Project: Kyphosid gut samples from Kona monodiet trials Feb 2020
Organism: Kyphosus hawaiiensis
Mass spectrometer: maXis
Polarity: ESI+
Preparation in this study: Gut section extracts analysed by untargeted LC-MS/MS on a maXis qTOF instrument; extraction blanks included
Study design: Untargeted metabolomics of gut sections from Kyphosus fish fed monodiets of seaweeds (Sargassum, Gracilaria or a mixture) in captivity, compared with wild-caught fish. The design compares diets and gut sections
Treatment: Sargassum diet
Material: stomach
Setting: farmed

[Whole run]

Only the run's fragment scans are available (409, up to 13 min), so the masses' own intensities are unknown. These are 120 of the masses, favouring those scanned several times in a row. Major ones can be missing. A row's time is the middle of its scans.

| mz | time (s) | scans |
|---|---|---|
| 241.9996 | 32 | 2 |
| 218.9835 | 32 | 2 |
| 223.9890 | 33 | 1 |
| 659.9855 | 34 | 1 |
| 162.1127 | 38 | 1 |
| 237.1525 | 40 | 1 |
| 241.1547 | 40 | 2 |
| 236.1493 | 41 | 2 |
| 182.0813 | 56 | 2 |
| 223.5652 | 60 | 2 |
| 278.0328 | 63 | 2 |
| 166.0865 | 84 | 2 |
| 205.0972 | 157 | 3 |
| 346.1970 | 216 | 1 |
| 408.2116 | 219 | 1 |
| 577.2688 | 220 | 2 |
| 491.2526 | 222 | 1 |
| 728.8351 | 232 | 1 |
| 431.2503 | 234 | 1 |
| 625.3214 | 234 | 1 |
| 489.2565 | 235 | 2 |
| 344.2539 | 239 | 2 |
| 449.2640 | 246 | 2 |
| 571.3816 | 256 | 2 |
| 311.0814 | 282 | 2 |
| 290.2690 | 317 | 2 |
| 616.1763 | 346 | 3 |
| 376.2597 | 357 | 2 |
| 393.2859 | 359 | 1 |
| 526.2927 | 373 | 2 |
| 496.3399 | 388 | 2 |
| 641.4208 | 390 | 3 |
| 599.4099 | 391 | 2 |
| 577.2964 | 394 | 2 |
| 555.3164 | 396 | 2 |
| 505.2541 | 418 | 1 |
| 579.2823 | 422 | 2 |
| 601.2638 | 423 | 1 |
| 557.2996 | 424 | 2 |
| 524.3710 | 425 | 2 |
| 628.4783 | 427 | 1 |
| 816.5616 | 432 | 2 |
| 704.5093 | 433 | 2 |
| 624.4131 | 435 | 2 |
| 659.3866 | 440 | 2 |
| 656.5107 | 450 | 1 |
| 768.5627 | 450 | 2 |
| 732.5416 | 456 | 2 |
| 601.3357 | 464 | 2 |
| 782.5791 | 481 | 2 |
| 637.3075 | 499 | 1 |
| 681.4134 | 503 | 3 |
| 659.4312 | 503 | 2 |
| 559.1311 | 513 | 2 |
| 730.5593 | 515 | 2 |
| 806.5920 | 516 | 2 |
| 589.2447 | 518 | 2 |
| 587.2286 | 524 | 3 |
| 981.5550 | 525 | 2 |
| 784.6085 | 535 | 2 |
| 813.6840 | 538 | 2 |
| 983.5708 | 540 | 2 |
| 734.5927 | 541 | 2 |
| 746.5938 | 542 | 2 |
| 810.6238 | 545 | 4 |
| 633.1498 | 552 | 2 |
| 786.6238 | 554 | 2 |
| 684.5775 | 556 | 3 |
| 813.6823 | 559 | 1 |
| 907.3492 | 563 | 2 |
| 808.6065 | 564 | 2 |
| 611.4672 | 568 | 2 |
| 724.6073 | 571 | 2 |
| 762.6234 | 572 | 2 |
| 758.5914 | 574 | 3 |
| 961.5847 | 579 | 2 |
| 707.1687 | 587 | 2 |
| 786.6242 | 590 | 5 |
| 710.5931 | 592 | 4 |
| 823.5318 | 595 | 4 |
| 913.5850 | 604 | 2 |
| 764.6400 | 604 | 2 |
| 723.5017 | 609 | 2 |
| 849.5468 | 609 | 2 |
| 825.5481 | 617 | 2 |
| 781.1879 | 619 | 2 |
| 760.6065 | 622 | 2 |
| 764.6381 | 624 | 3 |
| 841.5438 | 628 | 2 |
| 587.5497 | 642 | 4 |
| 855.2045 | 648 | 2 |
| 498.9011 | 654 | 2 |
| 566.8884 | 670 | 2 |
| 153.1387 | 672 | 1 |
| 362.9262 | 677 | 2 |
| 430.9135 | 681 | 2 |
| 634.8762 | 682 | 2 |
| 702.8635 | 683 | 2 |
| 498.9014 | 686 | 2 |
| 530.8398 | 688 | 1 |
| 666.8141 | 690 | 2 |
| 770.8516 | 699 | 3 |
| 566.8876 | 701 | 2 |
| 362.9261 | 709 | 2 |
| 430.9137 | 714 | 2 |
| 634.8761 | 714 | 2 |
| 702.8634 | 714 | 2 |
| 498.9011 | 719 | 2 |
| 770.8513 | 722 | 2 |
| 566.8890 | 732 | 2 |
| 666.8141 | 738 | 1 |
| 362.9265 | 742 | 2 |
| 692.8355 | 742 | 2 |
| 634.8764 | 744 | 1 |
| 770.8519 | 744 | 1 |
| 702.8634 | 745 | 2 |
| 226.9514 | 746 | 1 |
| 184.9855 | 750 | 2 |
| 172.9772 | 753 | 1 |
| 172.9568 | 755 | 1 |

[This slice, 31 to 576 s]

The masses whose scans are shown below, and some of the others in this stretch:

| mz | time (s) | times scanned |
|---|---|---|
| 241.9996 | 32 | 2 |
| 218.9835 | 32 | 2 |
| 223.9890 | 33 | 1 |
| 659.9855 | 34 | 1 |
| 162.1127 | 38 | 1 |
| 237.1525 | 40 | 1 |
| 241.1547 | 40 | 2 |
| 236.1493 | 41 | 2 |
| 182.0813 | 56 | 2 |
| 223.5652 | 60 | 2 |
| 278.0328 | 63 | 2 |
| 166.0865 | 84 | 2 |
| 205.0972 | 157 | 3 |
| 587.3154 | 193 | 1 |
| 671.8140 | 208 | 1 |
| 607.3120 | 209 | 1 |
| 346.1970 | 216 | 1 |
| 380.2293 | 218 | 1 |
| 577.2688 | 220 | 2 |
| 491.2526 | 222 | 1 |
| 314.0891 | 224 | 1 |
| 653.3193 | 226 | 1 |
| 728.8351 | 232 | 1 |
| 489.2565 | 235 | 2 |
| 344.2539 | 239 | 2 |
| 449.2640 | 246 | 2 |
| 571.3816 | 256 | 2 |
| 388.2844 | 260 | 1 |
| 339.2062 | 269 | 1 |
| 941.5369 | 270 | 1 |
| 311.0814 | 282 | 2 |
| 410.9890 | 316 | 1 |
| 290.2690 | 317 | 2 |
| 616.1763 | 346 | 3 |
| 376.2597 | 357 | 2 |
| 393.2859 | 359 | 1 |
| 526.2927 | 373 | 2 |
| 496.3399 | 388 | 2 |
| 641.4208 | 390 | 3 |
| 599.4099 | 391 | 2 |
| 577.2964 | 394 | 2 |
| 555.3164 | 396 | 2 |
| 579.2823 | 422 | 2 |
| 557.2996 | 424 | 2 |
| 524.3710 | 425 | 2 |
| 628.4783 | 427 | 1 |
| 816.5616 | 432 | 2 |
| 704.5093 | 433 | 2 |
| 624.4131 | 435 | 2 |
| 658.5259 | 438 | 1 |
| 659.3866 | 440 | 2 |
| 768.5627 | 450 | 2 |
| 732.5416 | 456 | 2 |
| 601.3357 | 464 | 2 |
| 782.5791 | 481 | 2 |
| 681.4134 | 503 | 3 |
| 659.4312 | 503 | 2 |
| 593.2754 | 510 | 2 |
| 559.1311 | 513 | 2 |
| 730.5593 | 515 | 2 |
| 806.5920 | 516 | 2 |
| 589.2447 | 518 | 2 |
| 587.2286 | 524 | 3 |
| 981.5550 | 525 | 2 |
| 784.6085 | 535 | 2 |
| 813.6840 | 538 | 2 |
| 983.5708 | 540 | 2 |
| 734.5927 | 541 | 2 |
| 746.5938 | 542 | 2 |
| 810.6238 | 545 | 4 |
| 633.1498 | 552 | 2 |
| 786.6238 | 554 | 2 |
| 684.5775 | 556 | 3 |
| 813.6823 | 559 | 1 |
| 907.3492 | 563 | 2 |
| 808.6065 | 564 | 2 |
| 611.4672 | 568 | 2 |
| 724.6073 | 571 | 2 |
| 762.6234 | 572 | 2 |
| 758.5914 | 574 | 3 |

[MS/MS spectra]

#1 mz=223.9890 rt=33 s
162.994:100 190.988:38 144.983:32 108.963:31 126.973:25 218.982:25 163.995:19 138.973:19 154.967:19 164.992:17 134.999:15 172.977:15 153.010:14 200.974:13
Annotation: Reads as inorganic or metal-containing ion. Confidence 0.80.

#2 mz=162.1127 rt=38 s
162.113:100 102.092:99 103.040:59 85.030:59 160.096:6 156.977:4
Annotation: Neutral losses: C3H9N to 103.040, C2H4O2 to 102.092. By mass alone: 102.092 C5H12NO+.

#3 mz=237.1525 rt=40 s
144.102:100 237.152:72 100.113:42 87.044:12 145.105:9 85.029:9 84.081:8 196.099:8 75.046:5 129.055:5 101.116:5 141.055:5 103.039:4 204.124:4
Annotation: Unknown.

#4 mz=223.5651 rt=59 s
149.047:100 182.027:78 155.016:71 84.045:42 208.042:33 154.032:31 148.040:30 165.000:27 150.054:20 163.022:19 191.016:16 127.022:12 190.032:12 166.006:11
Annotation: No annotation.

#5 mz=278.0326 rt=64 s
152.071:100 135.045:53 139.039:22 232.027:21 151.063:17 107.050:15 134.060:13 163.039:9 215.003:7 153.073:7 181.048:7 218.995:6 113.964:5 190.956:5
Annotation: Tentatively DOPA sulfate, NC(Cc1ccc(O)c(OS(=O)(=O)O)c1)C(=O)O (C9H11NO7S, [M+H]+). Confidence 0.50. Class: Carboxylic acids and derivatives.
Peak formulas, by exact mass:
- 232.027 C8H10NO5S+ loss of CH2O2
- 218.995 C7H7O6S+ loss of C2H5NO
- 152.071 C8H10NO2+
- 151.063 C8H9NO2+•
- 139.039 C7H7O3+
- 135.045 C8H7O2+
- 134.060 C8H8NO+
- 113.964 C3NO2S+
- 107.050 C7H7O+
Chance of each structure for C9H11NO7S [M+H]+:
- DOPA sulfate, NC(Cc1ccc(O)c(OS(=O)(=O)O)c1)C(=O)O: 0.50
- other: 0.50

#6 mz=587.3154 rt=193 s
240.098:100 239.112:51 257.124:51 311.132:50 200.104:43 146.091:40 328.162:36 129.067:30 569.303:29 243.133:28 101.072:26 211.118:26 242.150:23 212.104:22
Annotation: By mass alone: 101.072 C4H9N2O+.

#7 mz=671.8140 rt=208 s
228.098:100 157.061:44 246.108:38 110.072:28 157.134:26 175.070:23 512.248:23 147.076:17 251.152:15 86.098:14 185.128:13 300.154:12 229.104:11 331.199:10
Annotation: By mass alone: 157.134 C8H17N2O+, 157.061 C6H9N2O3+, 147.076 C5H11N2O3+.

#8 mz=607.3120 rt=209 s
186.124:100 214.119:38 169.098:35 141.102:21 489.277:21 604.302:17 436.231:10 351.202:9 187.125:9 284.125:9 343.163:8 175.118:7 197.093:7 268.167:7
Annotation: By mass alone: 141.102 C7H13N2O+.

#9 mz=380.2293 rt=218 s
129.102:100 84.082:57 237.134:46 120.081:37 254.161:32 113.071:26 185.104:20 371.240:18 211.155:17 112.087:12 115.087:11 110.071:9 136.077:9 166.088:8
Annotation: By mass alone: 120.081 C8H10N+, 115.087 C5H11N2O+, 113.071 C5H9N2O+, 110.071 C5H8N3+. Commonly read as 120.081 (phenylalanine immonium), though other structures fit.

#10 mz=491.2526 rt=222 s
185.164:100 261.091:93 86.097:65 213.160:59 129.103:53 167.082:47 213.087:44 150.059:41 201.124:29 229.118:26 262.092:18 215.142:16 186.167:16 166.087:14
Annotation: By mass alone: 166.087 C9H12NO2+, 129.103 C6H13N2O+, 86.097 C5H12N+. Commonly read as 86.097 (leucine or isoleucine immonium), though other structures fit.

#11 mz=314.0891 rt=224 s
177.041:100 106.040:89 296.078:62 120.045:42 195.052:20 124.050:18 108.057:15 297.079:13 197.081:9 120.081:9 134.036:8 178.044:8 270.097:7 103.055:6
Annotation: Likely 4-[(2,4-dioxo-1H-pteridin-6-yl)methylamino]benzoic acid, O=C(O)c1ccc(NCc2cnc3[nH]c(=O)[nH]c(=O)c3n2)cc1 (C14H11N5O4, [M+H]+). Confidence 0.75. Class: Pteridines and derivatives.
Peak formulas, by exact mass:
- 296.078 C14H10N5O3+ loss of H2O
- 270.097 C13H12N5O2+ loss of CO2
- 195.052 C7H7N4O3+
- 177.041 C7H5N4O2+
- 124.050 C5H6N3O+
- 120.045 C7H6NO+
- 108.057 C5H6N3+
- 106.040 C5H4N3+
Chance of each structure for C14H11N5O4 [M+H]+:
- 4-[(2,4-dioxo-1H-pteridin-6-yl)methylamino]benzoic acid, O=C(O)c1ccc(NCc2cnc3[nH]c(=O)[nH]c(=O)c3n2)cc1: 0.75
- other: 0.25

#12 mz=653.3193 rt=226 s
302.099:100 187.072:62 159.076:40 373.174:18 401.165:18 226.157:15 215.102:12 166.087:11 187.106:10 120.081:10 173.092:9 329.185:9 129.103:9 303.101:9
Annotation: By mass alone: 173.092 C7H13N2O3+, 159.076 C6H11N2O3+, 120.081 C8H10N+.

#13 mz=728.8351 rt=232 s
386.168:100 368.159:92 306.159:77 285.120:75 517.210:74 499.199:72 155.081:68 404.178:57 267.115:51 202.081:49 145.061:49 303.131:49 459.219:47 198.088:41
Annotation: By mass alone: 145.061 C5H9N2O3+.

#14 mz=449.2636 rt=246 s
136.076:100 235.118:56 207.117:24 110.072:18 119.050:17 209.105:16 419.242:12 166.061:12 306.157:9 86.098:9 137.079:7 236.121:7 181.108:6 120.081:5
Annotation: By mass alone: 136.076 C8H10NO+, 120.081 C8H10N+. Commonly read as 136.076 (tyrosine immonium), though other structures fit.

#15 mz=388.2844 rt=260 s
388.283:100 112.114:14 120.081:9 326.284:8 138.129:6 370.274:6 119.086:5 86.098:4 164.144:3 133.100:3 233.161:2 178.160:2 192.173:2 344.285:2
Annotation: Ion formula C24H38NO3+; adduct and structure open. Confidence 1.00.
Peak formulas, by exact mass:
- 388.283 C24H38NO3+ precursor
- 370.274 C24H36NO2+ loss of H2O
- 326.284 C23H36N+ loss of CH2O3
- 164.144 C11H18N+
- 138.129 C9H16N+
- 120.081 C8H10N+
- 119.086 C9H11+

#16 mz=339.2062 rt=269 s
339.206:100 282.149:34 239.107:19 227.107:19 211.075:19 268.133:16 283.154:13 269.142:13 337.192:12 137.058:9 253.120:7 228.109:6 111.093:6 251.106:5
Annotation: Ion formula probably C21H27N2O2+. Confidence 0.75.
Peak formulas, by exact mass:
- 339.206 C21H27N2O2+ precursor
- 282.149 C18H20NO2+ loss of C3H7N
- 269.142 C17H19NO2+•
- 268.133 C17H18NO2+ loss of C4H9N
- 251.106 C17H15O2+ loss of C4H12N2
- 239.107 C16H15O2+
- 227.107 C15H15O2+
- 211.075 C14H11O2+
- 111.093 C6H11N2+
Chance of each structure for C21H26N2O2 [M+H]+:
- CCC12CCCN3CCc4c(n(c5ccccc45)C(C(=O)OC)C1)C32: 0.30
- other: 0.70

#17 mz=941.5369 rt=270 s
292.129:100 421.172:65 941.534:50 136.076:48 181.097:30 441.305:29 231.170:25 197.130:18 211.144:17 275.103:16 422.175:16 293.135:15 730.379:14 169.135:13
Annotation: By mass alone: 136.076 C8H10NO+. Commonly read as 136.076 (tyrosine immonium), though other structures fit.

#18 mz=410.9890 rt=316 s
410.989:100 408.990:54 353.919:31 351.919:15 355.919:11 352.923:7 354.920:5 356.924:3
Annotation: Reads as inorganic or metal-containing ion. Confidence 0.80.

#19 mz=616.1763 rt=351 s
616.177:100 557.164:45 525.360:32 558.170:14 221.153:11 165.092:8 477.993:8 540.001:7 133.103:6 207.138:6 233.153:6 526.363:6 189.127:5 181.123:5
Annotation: No annotation.

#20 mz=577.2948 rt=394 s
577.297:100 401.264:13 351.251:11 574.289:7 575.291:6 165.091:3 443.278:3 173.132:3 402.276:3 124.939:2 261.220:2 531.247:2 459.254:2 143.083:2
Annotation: Neutral losses: C6H8O6 to 401.264. By mass alone: 173.132 C13H17+.

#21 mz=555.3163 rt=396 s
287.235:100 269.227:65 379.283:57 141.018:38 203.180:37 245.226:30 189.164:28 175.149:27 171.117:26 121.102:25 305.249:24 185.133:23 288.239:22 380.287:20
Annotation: Ion formula probably C29H47O10+. Confidence 0.57.
Peak formulas, by exact mass:
- 379.283 C23H39O4+
- 305.249 C20H33O2+
- 269.227 C20H29+
- 245.226 C18H29+
- 203.180 C15H23+
- 189.164 C14H21+
- 185.133 C14H17+
- 175.149 C13H19+
- 171.117 C13H15+
- 141.018 C6H5O4+
- 121.102 C9H13+

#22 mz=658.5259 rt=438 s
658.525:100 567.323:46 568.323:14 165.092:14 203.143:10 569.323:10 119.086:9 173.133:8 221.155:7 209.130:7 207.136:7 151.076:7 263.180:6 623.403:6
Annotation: By mass alone: 173.133 C13H17+, 165.092 C10H13O2+, 151.076 C9H11O2+, 119.086 C9H11+.

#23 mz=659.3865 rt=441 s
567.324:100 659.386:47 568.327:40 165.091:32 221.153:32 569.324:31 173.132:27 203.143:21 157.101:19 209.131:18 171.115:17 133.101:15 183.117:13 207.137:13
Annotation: By mass alone: 173.132 C13H17+, 157.101 C12H13+, 133.101 C10H13+.

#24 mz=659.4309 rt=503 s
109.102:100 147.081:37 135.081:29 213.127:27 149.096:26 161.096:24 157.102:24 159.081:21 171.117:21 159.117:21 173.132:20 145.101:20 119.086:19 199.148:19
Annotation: C42H58O6, seen as [M+H]+. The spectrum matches Fucoxanthin, C(C)(C=CC=C(C)C(=O)CC12OC1(C)CC(O)CC2(C)C)=CC=CC=C(C)C=CC=C(C)C=C=C1C(C)(C)CC(OC(C)=O)CC1(C)O (MSI level 2). Compound class: Prenol lipids.
Peak formulas, by exact mass:
- 213.127 C15H17O+
- 199.148 C15H19+
- 173.132 C13H17+
- 171.117 C13H15+
- 161.096 C11H13O+
- 159.117 C12H15+
- 159.081 C11H11O+
- 157.102 C12H13+
- 149.096 C10H13O+
- 147.081 C10H11O+
- 145.101 C11H13+
- 135.081 C9H11O+
- 119.086 C9H11+
- 109.102 C8H13+

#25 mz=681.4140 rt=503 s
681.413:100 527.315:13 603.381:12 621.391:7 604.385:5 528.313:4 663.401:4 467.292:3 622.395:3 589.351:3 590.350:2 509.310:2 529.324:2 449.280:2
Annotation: Comes out with scan 24, and the two masses fit one molecule, C42H58O6, as [M+H]+ there and [M+Na]+ here. Likely Fucoxanthin, CC(=O)OC1CC(C)(C)C(=C=CC(C)=CC=CC(C)=CC=CC=C(C)C=CC=C(C)C(=O)CC23OC2(C)CC(O)CC3(C)C)C(C)(O)C1 (C42H58O6, [M+Na]+). Confidence 0.80. Class: Prenol lipids.
Peak formulas, by exact mass:
- 681.413 C42H58NaO6+ precursor
- 663.401 C42H56NaO5+ loss of H2O
- 621.391 C40H54NaO4+ loss of C2H4O2
- 467.292 C31H40NaO2+
- 449.280 C31H38NaO+
Chance of each structure for C42H58O6 [M+Na]+:
- Fucoxanthin, CC(=O)OC1CC(C)(C)C(=C=CC(C)=CC=CC(C)=CC=CC=C(C)C=CC=C(C)C(=O)CC23OC2(C)CC(O)CC3(C)C)C(C)(O)C1: 0.80
- CC(=O)OC1CC(C)(C)C2(C=CC(C)=CC=CC(C)=CC=CC=C(C)C=CC=C(C)C(=O)CC34OC3(C)CC(O)CC4(C)C)OC2(C)C1: 0.03
- other: 0.17

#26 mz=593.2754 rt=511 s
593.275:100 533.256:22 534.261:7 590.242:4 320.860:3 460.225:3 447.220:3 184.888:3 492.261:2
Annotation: Neutral losses: C2H4O2 to 533.256, C6H10O4 to 447.220.

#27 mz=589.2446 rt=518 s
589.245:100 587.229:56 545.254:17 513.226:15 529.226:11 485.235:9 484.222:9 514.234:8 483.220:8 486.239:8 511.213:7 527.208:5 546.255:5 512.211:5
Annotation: Ion formula probably C35H33N4O5+.

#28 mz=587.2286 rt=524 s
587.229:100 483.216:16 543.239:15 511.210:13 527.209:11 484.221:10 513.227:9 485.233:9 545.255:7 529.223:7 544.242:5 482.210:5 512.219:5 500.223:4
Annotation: Neutral losses: CO2 to 543.239, C2H4O2 to 527.209, C2H2O3 to 513.227.

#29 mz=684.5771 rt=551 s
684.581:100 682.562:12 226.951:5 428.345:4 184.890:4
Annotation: Reads as inorganic or metal-containing ion. Confidence 0.80.

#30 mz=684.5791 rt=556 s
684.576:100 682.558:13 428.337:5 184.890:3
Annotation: Reads as inorganic or metal-containing ion. Confidence 0.80.

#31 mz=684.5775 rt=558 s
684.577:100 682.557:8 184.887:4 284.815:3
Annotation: Reads as inorganic or metal-containing ion. This scan alone may not settle the call. Confidence 0.78.

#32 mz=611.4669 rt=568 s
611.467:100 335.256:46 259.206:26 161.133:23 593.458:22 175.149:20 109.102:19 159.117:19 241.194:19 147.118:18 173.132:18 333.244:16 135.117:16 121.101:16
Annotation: Ion formula C39H63O5+; adduct and structure open. Confidence 0.99.
Peak formulas, by exact mass:
- 611.467 C39H63O5+ precursor
- 593.458 C39H61O4+ loss of H2O
- 333.244 C21H33O3+
- 259.206 C18H27O+
- 175.149 C13H19+
- 173.132 C13H17+
- 161.133 C12H17+
- 159.117 C12H15+
- 135.117 C10H15+
- 121.101 C9H13+
- 109.102 C8H13+

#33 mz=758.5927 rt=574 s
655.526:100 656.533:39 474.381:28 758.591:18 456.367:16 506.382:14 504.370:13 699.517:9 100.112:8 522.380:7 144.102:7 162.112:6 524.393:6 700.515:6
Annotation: By mass alone: 144.102 C7H14NO2+, 100.112 C6H14N+.

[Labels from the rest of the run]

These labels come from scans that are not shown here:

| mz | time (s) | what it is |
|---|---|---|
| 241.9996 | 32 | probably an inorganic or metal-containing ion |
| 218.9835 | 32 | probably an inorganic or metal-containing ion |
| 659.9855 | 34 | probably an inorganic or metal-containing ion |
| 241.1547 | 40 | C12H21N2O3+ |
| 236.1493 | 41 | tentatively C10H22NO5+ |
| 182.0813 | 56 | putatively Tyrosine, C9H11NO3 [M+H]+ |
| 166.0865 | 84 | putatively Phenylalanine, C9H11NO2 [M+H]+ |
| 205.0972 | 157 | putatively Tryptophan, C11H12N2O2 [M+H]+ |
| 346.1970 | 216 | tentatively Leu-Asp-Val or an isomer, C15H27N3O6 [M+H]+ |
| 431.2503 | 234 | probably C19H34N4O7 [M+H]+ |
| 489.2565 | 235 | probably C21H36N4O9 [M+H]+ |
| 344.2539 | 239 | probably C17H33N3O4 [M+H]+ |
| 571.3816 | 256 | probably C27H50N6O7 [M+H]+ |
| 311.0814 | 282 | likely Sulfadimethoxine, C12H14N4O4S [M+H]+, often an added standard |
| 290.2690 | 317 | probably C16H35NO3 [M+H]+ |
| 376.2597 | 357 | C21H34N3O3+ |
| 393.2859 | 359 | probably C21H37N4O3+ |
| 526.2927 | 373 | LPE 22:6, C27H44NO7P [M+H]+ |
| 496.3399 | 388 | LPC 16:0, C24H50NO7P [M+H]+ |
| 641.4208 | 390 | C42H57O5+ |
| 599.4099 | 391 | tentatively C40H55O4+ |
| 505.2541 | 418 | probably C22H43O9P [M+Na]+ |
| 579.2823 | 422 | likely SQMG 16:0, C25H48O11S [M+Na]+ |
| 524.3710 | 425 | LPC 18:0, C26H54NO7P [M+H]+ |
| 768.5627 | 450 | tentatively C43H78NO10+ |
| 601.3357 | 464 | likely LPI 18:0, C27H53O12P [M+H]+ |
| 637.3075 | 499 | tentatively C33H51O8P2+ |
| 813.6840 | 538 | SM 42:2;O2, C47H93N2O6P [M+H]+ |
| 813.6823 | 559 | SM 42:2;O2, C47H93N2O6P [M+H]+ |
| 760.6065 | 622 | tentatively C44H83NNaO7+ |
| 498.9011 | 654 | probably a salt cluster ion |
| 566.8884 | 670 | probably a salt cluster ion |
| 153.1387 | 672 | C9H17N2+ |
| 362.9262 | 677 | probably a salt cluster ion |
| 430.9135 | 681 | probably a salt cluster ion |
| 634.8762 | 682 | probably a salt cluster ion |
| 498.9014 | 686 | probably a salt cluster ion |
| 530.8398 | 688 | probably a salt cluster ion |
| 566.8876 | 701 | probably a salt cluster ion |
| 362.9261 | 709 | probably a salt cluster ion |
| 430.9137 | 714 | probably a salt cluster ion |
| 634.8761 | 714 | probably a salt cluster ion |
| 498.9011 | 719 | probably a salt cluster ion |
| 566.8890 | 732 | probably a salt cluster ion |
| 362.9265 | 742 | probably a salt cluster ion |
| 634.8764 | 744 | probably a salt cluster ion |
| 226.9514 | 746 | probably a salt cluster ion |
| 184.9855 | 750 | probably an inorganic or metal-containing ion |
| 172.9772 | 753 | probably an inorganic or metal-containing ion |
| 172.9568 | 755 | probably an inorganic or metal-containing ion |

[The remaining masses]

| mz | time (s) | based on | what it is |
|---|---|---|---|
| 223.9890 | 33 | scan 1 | probably an inorganic or metal-containing ion |
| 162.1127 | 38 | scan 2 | unassigned |
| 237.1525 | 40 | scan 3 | unassigned |
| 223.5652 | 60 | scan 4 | unassigned |
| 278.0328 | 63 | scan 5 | tentatively DOPA sulfate, C9H11NO7S [M+H]+ |
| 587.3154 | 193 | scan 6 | unassigned |
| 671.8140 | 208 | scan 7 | unassigned |
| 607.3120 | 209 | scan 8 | unassigned |
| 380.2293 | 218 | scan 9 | unassigned |
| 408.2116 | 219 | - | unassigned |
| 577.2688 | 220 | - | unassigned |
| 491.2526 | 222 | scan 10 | unassigned |
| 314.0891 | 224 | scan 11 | likely 4-[(2,4-dioxo-1H-pteridin-6-yl)methylamino]benzoic acid, C14H11N5O4 [M+H]+ |
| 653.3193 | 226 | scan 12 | unassigned |
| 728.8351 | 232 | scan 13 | unassigned |
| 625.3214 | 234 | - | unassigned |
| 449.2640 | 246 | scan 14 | unassigned |
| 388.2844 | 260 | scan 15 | C24H38NO3+ |
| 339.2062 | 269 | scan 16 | tentatively C21H27N2O2+ |
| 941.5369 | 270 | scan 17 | unassigned |
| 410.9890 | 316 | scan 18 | probably an inorganic or metal-containing ion |
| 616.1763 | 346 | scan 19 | unassigned |
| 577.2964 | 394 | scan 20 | unassigned |
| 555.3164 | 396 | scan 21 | tentatively C29H47O10+ |
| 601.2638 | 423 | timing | probably [M+2Na-H]+ of the molecule that gives 579.2823 (likely SQMG 16:0) |
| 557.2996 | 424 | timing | probably [M+H]+ of the molecule that gives 579.2823 (likely SQMG 16:0) |
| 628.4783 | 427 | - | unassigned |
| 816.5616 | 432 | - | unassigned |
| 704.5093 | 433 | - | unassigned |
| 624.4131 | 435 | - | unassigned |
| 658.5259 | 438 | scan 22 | unassigned |
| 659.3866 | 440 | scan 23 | unassigned |
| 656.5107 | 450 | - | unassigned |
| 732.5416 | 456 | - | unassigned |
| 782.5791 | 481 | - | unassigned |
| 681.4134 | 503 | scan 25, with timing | probably [M+Na]+ of the molecule that gives 659.4312 (putatively Fucoxanthin) |
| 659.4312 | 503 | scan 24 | putatively Fucoxanthin, C42H58O6 [M+H]+ |
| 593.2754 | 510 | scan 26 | unassigned |
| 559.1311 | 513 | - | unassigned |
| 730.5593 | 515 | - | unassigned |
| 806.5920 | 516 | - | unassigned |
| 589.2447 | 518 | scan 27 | tentatively C35H33N4O5+ |
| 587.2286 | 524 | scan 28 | unassigned |
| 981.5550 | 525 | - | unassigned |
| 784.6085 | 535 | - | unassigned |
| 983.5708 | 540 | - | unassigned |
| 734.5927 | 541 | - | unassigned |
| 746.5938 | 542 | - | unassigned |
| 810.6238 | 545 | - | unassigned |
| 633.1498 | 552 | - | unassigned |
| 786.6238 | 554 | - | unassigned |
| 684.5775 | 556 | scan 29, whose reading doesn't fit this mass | unassigned |
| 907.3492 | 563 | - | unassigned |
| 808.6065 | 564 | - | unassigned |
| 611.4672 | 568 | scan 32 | C39H63O5+ |
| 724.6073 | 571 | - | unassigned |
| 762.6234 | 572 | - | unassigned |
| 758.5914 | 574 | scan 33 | unassigned |
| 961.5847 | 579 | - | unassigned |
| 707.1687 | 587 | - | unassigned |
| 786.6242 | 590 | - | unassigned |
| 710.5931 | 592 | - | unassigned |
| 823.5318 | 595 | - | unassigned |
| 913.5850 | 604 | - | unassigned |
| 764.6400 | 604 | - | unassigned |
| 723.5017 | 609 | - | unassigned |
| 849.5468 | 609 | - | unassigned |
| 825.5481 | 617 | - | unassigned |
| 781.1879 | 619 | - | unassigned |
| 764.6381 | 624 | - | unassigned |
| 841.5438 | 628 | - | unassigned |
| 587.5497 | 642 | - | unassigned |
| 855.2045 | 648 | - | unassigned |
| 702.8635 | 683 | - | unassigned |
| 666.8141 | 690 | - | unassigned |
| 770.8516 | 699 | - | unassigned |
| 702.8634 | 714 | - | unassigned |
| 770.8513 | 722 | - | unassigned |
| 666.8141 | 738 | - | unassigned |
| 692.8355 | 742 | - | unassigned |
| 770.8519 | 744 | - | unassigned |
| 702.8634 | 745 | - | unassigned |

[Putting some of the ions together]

- At 422 s, 3 masses probably come from one molecule, likely SQMG 16:0 (C25H48O11S): 579.2823 [M+Na]+, 557.2996 [M+H]+ and 601.2638 [M+2Na-H]+.
- At 503 s, 2 masses probably come from one molecule, putatively Fucoxanthin (C42H58O6): 659.4312 [M+H]+ and 681.4134 [M+Na]+.